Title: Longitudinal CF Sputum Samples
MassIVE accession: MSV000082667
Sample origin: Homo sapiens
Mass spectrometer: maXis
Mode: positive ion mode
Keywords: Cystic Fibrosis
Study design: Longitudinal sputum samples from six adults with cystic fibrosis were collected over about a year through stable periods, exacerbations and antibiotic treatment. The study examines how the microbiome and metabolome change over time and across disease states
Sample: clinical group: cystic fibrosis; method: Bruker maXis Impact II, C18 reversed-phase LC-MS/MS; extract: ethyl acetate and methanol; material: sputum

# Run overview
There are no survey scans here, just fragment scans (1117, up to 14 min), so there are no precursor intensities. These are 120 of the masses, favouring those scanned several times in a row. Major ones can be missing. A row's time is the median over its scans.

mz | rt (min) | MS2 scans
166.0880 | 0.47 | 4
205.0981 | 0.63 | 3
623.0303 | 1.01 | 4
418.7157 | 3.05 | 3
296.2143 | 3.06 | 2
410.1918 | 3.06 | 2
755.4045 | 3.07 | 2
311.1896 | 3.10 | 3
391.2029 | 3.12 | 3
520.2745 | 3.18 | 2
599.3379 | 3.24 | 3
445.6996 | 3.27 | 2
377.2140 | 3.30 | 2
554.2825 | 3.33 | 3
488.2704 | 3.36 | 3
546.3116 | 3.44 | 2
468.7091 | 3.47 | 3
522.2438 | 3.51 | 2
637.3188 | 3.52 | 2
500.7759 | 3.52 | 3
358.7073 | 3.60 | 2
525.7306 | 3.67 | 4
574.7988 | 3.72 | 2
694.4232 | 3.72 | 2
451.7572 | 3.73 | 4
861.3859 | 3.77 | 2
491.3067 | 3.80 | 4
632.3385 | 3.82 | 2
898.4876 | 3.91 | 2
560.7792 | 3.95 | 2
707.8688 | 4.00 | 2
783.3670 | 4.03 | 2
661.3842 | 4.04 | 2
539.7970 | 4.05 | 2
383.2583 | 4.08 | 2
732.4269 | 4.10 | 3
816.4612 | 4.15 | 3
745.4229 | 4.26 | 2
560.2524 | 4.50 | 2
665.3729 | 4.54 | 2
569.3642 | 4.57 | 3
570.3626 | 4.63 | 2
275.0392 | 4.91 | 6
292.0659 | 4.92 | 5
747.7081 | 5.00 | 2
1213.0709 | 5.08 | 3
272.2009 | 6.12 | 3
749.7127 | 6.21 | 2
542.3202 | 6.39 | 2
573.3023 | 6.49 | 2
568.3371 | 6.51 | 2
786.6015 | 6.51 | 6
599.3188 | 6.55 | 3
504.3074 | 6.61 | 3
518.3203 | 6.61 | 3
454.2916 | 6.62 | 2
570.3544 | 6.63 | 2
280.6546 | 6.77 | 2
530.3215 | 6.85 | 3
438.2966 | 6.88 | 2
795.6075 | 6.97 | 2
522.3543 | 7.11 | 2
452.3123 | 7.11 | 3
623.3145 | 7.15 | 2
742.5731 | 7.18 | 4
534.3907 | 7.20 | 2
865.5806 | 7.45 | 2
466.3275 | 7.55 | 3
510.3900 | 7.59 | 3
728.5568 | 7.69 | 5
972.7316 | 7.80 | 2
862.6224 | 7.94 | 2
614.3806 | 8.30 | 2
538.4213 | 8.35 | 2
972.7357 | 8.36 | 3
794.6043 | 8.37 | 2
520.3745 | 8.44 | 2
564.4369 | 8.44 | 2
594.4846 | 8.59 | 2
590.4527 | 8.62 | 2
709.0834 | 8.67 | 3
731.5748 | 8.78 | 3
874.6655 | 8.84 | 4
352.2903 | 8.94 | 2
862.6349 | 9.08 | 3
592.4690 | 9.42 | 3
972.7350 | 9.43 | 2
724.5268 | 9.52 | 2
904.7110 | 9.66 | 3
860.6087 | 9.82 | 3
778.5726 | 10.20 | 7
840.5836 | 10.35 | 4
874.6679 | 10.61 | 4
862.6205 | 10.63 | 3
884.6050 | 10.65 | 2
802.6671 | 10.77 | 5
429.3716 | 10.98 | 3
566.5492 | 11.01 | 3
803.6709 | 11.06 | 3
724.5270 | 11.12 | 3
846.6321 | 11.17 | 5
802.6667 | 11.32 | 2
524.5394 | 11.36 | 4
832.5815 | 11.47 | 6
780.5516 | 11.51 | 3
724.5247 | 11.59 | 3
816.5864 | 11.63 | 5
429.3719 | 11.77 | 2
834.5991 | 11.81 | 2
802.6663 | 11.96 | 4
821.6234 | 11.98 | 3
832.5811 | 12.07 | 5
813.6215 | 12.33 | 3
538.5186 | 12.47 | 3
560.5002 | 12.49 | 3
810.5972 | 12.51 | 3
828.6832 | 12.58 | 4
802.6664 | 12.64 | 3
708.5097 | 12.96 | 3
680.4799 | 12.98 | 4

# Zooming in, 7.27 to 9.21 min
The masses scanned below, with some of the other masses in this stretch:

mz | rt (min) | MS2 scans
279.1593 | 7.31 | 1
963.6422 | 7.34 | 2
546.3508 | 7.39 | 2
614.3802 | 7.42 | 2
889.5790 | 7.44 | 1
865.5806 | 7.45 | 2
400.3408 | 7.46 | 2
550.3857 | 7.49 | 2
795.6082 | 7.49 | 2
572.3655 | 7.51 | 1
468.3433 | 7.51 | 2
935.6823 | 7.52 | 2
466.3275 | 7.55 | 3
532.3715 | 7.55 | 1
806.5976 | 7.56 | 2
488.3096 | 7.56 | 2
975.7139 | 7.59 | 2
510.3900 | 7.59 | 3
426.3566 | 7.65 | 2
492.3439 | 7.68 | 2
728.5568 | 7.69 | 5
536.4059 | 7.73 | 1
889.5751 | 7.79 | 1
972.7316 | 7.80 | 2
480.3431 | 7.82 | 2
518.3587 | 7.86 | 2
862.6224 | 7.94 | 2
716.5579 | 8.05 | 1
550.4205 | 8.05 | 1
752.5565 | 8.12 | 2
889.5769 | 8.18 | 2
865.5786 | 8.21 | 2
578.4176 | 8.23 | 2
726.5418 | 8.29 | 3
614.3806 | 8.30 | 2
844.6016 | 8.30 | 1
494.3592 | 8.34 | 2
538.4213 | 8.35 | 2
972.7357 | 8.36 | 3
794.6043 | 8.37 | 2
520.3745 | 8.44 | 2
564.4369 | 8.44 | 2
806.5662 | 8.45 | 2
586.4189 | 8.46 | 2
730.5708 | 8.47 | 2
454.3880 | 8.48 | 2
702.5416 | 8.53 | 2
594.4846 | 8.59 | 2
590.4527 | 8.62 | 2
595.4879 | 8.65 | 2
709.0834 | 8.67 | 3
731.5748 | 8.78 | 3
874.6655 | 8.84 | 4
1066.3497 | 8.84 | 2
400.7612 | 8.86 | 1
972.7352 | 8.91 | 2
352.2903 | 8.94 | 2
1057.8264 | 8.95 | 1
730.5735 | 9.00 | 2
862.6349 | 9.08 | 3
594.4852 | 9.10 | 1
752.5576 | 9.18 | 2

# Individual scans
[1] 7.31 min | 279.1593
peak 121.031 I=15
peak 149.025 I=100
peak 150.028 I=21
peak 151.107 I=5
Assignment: [M+H]+ of C16H22O4; a weak lead is Dibutyl phthalate, CCCCOC(=O)c1ccccc1C(=O)OCCCC or something close to it.

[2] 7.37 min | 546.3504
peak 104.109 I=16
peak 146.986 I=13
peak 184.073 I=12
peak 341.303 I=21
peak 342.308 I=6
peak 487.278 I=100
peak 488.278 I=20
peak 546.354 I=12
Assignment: A weak lead: LPC 18:0, C26H54NO7P, [M+Na]+. Estimated probability 0.53.
Peak assignments: 341.303 C21H41O3+; 487.278 C23H45NaO7P+; 546.354 precursor

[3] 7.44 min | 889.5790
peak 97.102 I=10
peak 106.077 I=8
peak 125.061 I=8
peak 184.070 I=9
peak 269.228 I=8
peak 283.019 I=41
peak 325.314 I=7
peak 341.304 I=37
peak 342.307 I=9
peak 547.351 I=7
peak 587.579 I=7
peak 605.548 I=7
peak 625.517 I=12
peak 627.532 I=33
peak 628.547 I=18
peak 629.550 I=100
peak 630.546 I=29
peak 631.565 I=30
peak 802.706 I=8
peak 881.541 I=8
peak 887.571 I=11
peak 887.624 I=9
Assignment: Likely formula C47H85O13P ([M+H]+, ion C47H86O13P+). Estimated probability 0.78. Likely class: Glycerophospholipids.
Peak assignments: 97.102 C7H13+; 283.019 C8H12O9P+; 341.304 C21H41O3+; 605.548 C39H73O4+; 627.532 C41H71O4+; 629.550 C41H73O4+; 631.565 C41H75O4+

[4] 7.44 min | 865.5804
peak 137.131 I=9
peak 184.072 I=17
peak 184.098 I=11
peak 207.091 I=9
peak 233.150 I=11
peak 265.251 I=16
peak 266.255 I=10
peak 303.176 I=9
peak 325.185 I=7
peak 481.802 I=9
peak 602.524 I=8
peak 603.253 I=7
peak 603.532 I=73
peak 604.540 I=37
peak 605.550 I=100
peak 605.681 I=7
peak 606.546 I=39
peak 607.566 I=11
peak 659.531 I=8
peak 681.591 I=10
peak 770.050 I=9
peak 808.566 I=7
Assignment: Tentative composition C45H86O13P+. Estimated probability 0.58.
Peak assignments: 137.131 C10H17+; 265.251 C18H33O+; 325.185 C14H29O8+; 603.532 C39H71O4+; 604.540 C39H72O4+•; 605.550 C39H73O4+; 607.566 C39H75O4+; 681.591 C42H82O4P+

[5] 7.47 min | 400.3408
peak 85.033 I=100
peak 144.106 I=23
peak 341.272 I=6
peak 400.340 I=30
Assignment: The ion is C23H46NO4+. This scan alone may not settle the call. Some main peaks are unassigned, so the spectrum may be mixed.

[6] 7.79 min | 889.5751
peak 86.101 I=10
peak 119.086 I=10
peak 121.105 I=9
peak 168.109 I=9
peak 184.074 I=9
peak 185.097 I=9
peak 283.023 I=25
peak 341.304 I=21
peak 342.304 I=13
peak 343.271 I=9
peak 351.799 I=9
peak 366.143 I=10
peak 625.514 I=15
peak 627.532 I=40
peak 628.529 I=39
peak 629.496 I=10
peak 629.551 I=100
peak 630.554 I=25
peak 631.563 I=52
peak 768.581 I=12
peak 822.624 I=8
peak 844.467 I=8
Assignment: Likely the lipid PI 38:3 (C47H85O13P, [M+H]+). Estimated probability 0.75.
Peak assignments: 119.086 C9H11+; 185.097 C13H13O+; 341.304 C21H41O3+; 627.532 C41H71O4+; 629.496 C36H69O8+; 629.551 C41H73O4+; 631.563 C41H75O4+

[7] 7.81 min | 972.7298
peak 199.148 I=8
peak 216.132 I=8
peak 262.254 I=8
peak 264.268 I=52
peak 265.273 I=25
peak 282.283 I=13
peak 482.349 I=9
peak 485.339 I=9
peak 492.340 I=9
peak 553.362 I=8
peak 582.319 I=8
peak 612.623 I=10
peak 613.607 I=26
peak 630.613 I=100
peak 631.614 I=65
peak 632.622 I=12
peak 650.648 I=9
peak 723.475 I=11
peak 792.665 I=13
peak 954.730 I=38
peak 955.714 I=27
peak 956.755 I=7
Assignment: The ion is C54H102NO13+.

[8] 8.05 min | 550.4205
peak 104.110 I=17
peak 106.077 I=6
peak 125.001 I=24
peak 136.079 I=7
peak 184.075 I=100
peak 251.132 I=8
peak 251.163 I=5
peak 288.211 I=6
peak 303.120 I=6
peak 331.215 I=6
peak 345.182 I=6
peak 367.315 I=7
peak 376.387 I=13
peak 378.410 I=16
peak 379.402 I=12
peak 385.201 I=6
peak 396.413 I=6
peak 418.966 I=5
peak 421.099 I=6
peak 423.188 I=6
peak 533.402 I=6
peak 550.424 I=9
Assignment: Tentative composition C29H61NO6P+.

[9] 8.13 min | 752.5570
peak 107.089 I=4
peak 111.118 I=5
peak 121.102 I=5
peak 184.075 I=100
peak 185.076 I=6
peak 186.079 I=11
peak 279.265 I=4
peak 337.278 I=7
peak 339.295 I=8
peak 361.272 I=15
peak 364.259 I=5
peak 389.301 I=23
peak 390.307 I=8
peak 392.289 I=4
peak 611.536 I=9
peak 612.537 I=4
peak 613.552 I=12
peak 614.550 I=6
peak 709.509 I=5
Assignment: The ion is C43H79NO7P+. Estimated probability 0.98. Likely class: Glycerophospholipids.
Peak assignments: 121.102 C9H13+; 361.272 C23H37O3+; 364.259 C18H39NO4P+; 392.289 C20H43NO4P+; 611.536 C41H71O3+; 613.552 C41H73O3+; 614.550 C40H72NO3+

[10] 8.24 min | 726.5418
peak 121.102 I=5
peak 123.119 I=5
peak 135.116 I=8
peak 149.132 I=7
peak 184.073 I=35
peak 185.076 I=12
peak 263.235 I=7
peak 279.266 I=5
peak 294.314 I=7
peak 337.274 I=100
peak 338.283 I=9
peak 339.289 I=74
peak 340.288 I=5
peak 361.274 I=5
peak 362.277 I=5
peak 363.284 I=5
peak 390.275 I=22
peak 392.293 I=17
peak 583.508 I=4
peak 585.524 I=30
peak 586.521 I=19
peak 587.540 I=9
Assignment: The ion is C41H77NO7P+. Estimated probability 0.99. Likely class: Glycerophospholipids.
Peak assignments: 135.116 C10H15+; 149.132 C11H17+; 184.073 C5H15NO4P+; 263.235 C18H31O+; 279.266 C19H35O+; 294.314 C20H40N+; 337.274 C21H37O3+; 339.289 C21H39O3+; 361.274 C23H37O3+; 390.275 C20H41NO4P+; 583.508 C39H67O3+; 585.524 C39H69O3+; 587.540 C39H71O3+

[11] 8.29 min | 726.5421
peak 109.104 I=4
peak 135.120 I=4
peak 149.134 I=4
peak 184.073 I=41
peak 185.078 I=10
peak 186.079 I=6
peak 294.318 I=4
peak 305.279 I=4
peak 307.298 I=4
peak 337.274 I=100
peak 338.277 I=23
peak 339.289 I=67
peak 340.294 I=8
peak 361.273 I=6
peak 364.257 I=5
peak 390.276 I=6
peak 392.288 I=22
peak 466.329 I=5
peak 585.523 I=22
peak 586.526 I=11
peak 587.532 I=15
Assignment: The ion is C41H77NO7P+. Estimated probability 0.99. Likely class: Glycerophospholipids.
Peak assignments: 184.073 C5H15NO4P+; 307.298 C21H39O+; 337.274 C21H37O3+; 339.289 C21H39O3+; 361.273 C23H37O3+; 466.329 C23H49NO6P+; 585.523 C39H69O3+

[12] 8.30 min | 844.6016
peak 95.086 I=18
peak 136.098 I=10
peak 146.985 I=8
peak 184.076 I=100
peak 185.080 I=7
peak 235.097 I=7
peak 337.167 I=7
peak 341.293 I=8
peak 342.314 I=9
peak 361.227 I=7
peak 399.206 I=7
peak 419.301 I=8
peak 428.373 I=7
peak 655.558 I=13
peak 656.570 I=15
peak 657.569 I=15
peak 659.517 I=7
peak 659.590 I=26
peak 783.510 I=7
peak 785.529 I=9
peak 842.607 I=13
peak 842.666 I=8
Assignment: Likely formula C46H86NO10P ([M+H]+, ion C46H87NO10P+). Estimated probability 0.79. Likely class: Glycerophospholipids.
Peak assignments: 95.086 C7H11+; 146.985 C4H4O4P+; 184.076 C12H10NO+; 235.097 C13H15O4+; 342.314 C24H40N+; 399.206 C24H32O3P+; 419.301 C22H43O7+; 428.373 C25H50NO4+; 656.570 C39H79NO4P+; 785.529 C43H78O10P+

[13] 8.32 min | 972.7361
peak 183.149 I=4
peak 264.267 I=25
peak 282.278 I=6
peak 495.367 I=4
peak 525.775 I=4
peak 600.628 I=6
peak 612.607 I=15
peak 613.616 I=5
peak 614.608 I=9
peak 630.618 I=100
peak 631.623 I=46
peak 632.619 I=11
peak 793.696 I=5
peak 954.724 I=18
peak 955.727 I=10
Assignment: Likely formula C54H101NO13 ([M+H]+, ion C54H102NO13+). Estimated probability 0.94. Likely class: Sphingolipids.
Peak assignments: 264.267 C18H34N+; 282.278 C18H36NO+; 495.367 C29H51O6+; 612.607 C42H78NO+; 614.608 C38H80NO4+; 630.618 C42H80NO2+; 954.724 C54H100NO12+; 955.727 C54H101NO12+•

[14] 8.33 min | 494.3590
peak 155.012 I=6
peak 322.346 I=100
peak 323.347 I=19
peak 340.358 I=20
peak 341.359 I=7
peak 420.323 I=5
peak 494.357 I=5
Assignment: C25H52NO6P, seen as [M+H]+: LPE O-20:1. Class: ether lysophosphatidylethanolamine.
Peak assignments: 322.346 C22H44N+; 340.358 C22H46NO+; 420.323 C22H47NO4P+; 494.357 precursor

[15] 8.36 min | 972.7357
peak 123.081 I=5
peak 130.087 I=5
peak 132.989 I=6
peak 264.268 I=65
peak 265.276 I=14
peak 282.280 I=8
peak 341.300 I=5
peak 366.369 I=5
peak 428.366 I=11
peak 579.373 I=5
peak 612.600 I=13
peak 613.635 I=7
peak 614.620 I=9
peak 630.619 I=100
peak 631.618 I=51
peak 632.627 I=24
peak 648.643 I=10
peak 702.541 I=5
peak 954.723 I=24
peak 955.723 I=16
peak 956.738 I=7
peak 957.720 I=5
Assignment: Likely formula C54H101NO13 ([M+H]+, ion C54H102NO13+). Estimated probability 0.94. Likely class: Sphingolipids.
Peak assignments: 264.268 C18H34N+; 282.280 C18H36NO+; 428.366 C29H48O2+•; 579.373 C29H55O11+; 614.620 C42H80NO+; 630.619 C42H80NO2+; 954.723 C54H100NO12+

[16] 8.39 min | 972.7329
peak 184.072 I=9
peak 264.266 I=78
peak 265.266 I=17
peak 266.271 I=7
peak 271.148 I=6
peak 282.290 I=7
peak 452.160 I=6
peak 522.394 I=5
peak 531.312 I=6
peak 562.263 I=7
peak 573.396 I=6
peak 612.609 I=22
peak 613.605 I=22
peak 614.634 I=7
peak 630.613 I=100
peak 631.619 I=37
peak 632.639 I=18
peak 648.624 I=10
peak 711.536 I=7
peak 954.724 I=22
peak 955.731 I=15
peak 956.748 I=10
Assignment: Likely formula C54H101NO13 ([M+H]+, ion C54H102NO13+).

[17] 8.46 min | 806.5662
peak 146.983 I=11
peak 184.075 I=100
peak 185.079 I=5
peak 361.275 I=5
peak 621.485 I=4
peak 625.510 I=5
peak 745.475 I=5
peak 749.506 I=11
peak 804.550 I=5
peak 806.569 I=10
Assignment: Likely formula C46H80NO8P ([M+H]+, ion C46H81NO8P+). Estimated probability 0.91. Likely class: Glycerophospholipids.
Peak assignments: 146.983 C4H4O4P+; 184.075 C12H10NO+; 749.506 C43H74O8P+; 806.569 precursor

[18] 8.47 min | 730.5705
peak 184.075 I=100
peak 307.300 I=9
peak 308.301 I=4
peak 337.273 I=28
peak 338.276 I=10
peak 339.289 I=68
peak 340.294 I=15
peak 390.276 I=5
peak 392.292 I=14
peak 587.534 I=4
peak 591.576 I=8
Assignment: The ion is C41H81NO7P+. Estimated probability 1.00. Likely class: Glycerophospholipids.
Peak assignments: 184.075 C12H10NO+; 307.300 C21H39O+; 337.273 C21H37O3+; 339.289 C21H39O3+; 392.292 C20H43NO4P+

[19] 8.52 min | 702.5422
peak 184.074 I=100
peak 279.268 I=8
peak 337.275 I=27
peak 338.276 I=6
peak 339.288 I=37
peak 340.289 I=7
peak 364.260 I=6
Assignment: The ion is C39H77NO7P+. Estimated probability 0.96. Likely class: Glycerophospholipids.
Peak assignments: 279.268 C19H35O+; 339.288 C21H39O3+; 364.260 C18H39NO4P+

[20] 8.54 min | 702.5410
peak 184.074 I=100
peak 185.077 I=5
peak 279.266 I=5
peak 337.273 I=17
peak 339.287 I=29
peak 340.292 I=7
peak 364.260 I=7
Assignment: The ion is C39H77NO7P+. Estimated probability 0.96. Likely class: Glycerophospholipids.
Peak assignments: 279.266 C19H35O+; 337.273 C21H37O3+; 339.287 C21H39O3+; 364.260 C18H39NO4P+

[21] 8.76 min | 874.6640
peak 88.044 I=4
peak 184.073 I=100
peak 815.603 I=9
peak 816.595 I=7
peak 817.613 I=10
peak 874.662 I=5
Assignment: [M+H]+ of PC O-44:7, C52H92NO7P (rule-based lipid annotation).
Peak assignments: 184.073 C5H15NO4P+; 874.662 precursor

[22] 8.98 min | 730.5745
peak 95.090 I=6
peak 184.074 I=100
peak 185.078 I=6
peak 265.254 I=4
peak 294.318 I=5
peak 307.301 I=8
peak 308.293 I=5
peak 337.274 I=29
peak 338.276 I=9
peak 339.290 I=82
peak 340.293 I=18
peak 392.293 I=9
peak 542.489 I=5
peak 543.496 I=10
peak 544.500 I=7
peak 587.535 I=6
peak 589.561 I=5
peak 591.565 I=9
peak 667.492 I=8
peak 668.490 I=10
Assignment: The ion is C41H81NO7P+. Estimated probability 1.00. Likely class: Glycerophospholipids.
Peak assignments: 308.293 C20H38NO+; 337.274 C21H37O3+; 339.290 C21H39O3+; 587.535 C39H71O3+

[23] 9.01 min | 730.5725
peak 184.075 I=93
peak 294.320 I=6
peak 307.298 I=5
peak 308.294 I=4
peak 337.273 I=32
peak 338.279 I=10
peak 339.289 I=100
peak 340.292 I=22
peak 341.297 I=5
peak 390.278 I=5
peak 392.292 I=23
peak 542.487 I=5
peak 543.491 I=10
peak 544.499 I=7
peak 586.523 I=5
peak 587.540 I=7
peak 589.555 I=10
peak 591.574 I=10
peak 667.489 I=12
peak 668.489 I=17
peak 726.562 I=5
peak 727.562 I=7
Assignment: The ion is C41H81NO7P+. Estimated probability 1.00. Likely class: Glycerophospholipids.
Peak assignments: 184.075 C12H10NO+; 307.298 C21H39O+; 308.294 C20H38NO+; 337.273 C21H37O3+; 339.289 C21H39O3+; 392.292 C20H43NO4P+; 543.491 C33H68O3P+; 587.540 C39H71O3+; 589.555 C39H73O3+

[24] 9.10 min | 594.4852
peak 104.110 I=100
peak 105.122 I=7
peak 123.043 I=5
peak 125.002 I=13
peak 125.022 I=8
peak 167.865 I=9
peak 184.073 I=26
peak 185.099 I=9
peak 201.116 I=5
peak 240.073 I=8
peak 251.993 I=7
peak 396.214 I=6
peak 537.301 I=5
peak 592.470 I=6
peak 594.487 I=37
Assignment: The ion is C32H69NO6P+. This scan alone may not settle the call. Some main peaks are unassigned, so the spectrum may be mixed.

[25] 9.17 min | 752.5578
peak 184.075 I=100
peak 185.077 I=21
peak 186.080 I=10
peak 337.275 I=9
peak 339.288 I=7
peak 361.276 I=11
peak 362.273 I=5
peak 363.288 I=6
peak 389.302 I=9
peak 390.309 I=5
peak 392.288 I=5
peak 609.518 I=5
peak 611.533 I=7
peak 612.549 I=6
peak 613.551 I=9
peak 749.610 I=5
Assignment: The ion is C43H79NO7P+. Estimated probability 0.99. Likely class: Glycerophospholipids.
Peak assignments: 184.075 C12H10NO+; 339.288 C21H39O3+; 361.276 C26H35N+•; 363.288 C23H39O3+; 389.302 C25H41O3+; 612.549 C37H75NO3P+; 613.551 C41H73O3+

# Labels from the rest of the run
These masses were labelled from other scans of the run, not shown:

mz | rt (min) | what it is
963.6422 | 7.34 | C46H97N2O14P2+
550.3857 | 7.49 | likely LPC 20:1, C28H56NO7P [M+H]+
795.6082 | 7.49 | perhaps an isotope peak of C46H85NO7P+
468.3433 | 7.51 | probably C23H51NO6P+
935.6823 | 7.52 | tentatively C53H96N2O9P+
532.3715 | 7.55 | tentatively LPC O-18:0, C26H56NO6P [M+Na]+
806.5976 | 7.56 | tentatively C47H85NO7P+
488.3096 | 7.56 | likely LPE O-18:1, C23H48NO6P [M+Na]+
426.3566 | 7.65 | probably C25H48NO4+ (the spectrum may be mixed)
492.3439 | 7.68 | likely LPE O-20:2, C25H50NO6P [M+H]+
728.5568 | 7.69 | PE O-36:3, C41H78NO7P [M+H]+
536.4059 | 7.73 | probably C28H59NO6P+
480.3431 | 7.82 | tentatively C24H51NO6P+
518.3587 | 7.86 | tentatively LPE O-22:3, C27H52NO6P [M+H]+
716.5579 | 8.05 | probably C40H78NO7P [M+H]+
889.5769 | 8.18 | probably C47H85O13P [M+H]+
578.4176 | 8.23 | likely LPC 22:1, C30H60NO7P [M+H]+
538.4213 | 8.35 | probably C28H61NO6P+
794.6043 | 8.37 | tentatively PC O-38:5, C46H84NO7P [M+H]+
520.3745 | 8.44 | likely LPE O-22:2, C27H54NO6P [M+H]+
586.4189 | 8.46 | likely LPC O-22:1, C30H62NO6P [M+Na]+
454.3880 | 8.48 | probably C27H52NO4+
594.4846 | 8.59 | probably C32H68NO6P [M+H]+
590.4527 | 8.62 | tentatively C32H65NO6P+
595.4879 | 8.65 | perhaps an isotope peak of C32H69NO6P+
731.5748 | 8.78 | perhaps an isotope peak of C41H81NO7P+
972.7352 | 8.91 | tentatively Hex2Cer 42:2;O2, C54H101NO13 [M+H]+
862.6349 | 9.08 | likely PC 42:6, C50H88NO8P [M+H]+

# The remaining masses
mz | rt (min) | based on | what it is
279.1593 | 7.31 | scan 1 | tentatively Dibutyl phthalate or an isomer, C16H22O4 [M+H]+, usually a lab contaminant
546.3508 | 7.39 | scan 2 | tentatively LPC 18:0, C26H54NO7P [M+Na]+
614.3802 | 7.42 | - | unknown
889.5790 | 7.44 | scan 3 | probably C47H85O13P [M+H]+
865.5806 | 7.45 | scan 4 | tentatively C45H86O13P+
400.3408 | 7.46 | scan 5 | probably C23H46NO4+ (the spectrum may be mixed)
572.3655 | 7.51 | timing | probably [M+Na]+ of the molecule that gives 550.3857 (likely LPC 20:1)
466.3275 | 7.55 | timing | probably [M+H]+ of the molecule that gives 488.3096 (likely LPE O-18:1)
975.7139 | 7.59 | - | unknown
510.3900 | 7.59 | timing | probably [M+H]+ of the molecule that gives 532.3715 (tentatively LPC O-18:0)
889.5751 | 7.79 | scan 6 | likely PI 38:3, C47H85O13P [M+H]+
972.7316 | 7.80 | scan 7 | probably C54H102NO13+
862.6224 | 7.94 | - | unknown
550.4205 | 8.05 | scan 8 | tentatively C29H61NO6P+
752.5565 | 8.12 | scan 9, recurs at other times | C43H79NO7P+ (perhaps background, or a peak's tail)
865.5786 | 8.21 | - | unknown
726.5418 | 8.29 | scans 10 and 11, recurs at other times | C41H77NO7P+ (perhaps background, or a peak's tail)
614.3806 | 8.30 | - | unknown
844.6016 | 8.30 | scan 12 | probably C46H86NO10P [M+H]+
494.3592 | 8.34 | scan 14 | putatively LPE O-20:1, C25H52NO6P [M+H]+
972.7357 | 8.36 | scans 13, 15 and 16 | probably C54H101NO13 [M+H]+
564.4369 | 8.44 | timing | probably [M+H]+ of the molecule that gives 586.4189 (likely LPC O-22:1)
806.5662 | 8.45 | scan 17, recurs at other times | probably C46H80NO8P [M+H]+ (perhaps background, or a peak's tail)
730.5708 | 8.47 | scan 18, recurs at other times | C41H81NO7P+ (perhaps background, or a peak's tail)
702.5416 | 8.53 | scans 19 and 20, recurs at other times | C39H77NO7P+ (perhaps background, or a peak's tail)
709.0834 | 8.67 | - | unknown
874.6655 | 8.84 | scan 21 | PC O-44:7, C52H92NO7P [M+H]+
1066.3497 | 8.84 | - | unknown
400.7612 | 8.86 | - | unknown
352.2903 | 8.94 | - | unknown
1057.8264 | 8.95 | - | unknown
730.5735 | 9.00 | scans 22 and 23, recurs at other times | C41H81NO7P+ (perhaps background, or a peak's tail)
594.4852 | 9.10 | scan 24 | probably C32H69NO6P+ (the spectrum may be mixed)
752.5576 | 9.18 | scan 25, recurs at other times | C43H79NO7P+ (perhaps background, or a peak's tail)

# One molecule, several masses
- At 7.49 min, 2 masses probably come from one molecule, likely LPC 20:1 (C28H56NO7P): 550.3857 [M+H]+ and 572.3655 [M+Na]+.
- At 7.55 min, 2 masses probably come from one molecule, tentatively LPC O-18:0 (C26H56NO6P): 532.3715 [M+Na]+ and 510.3900 [M+H]+.
- At 7.56 min, 2 masses probably come from one molecule, likely LPE O-18:1 (C23H48NO6P): 488.3096 [M+Na]+ and 466.3275 [M+H]+.
- At 8.46 min, 2 masses probably come from one molecule, likely LPC O-22:1 (C30H62NO6P): 586.4189 [M+Na]+ and 564.4369 [M+H]+.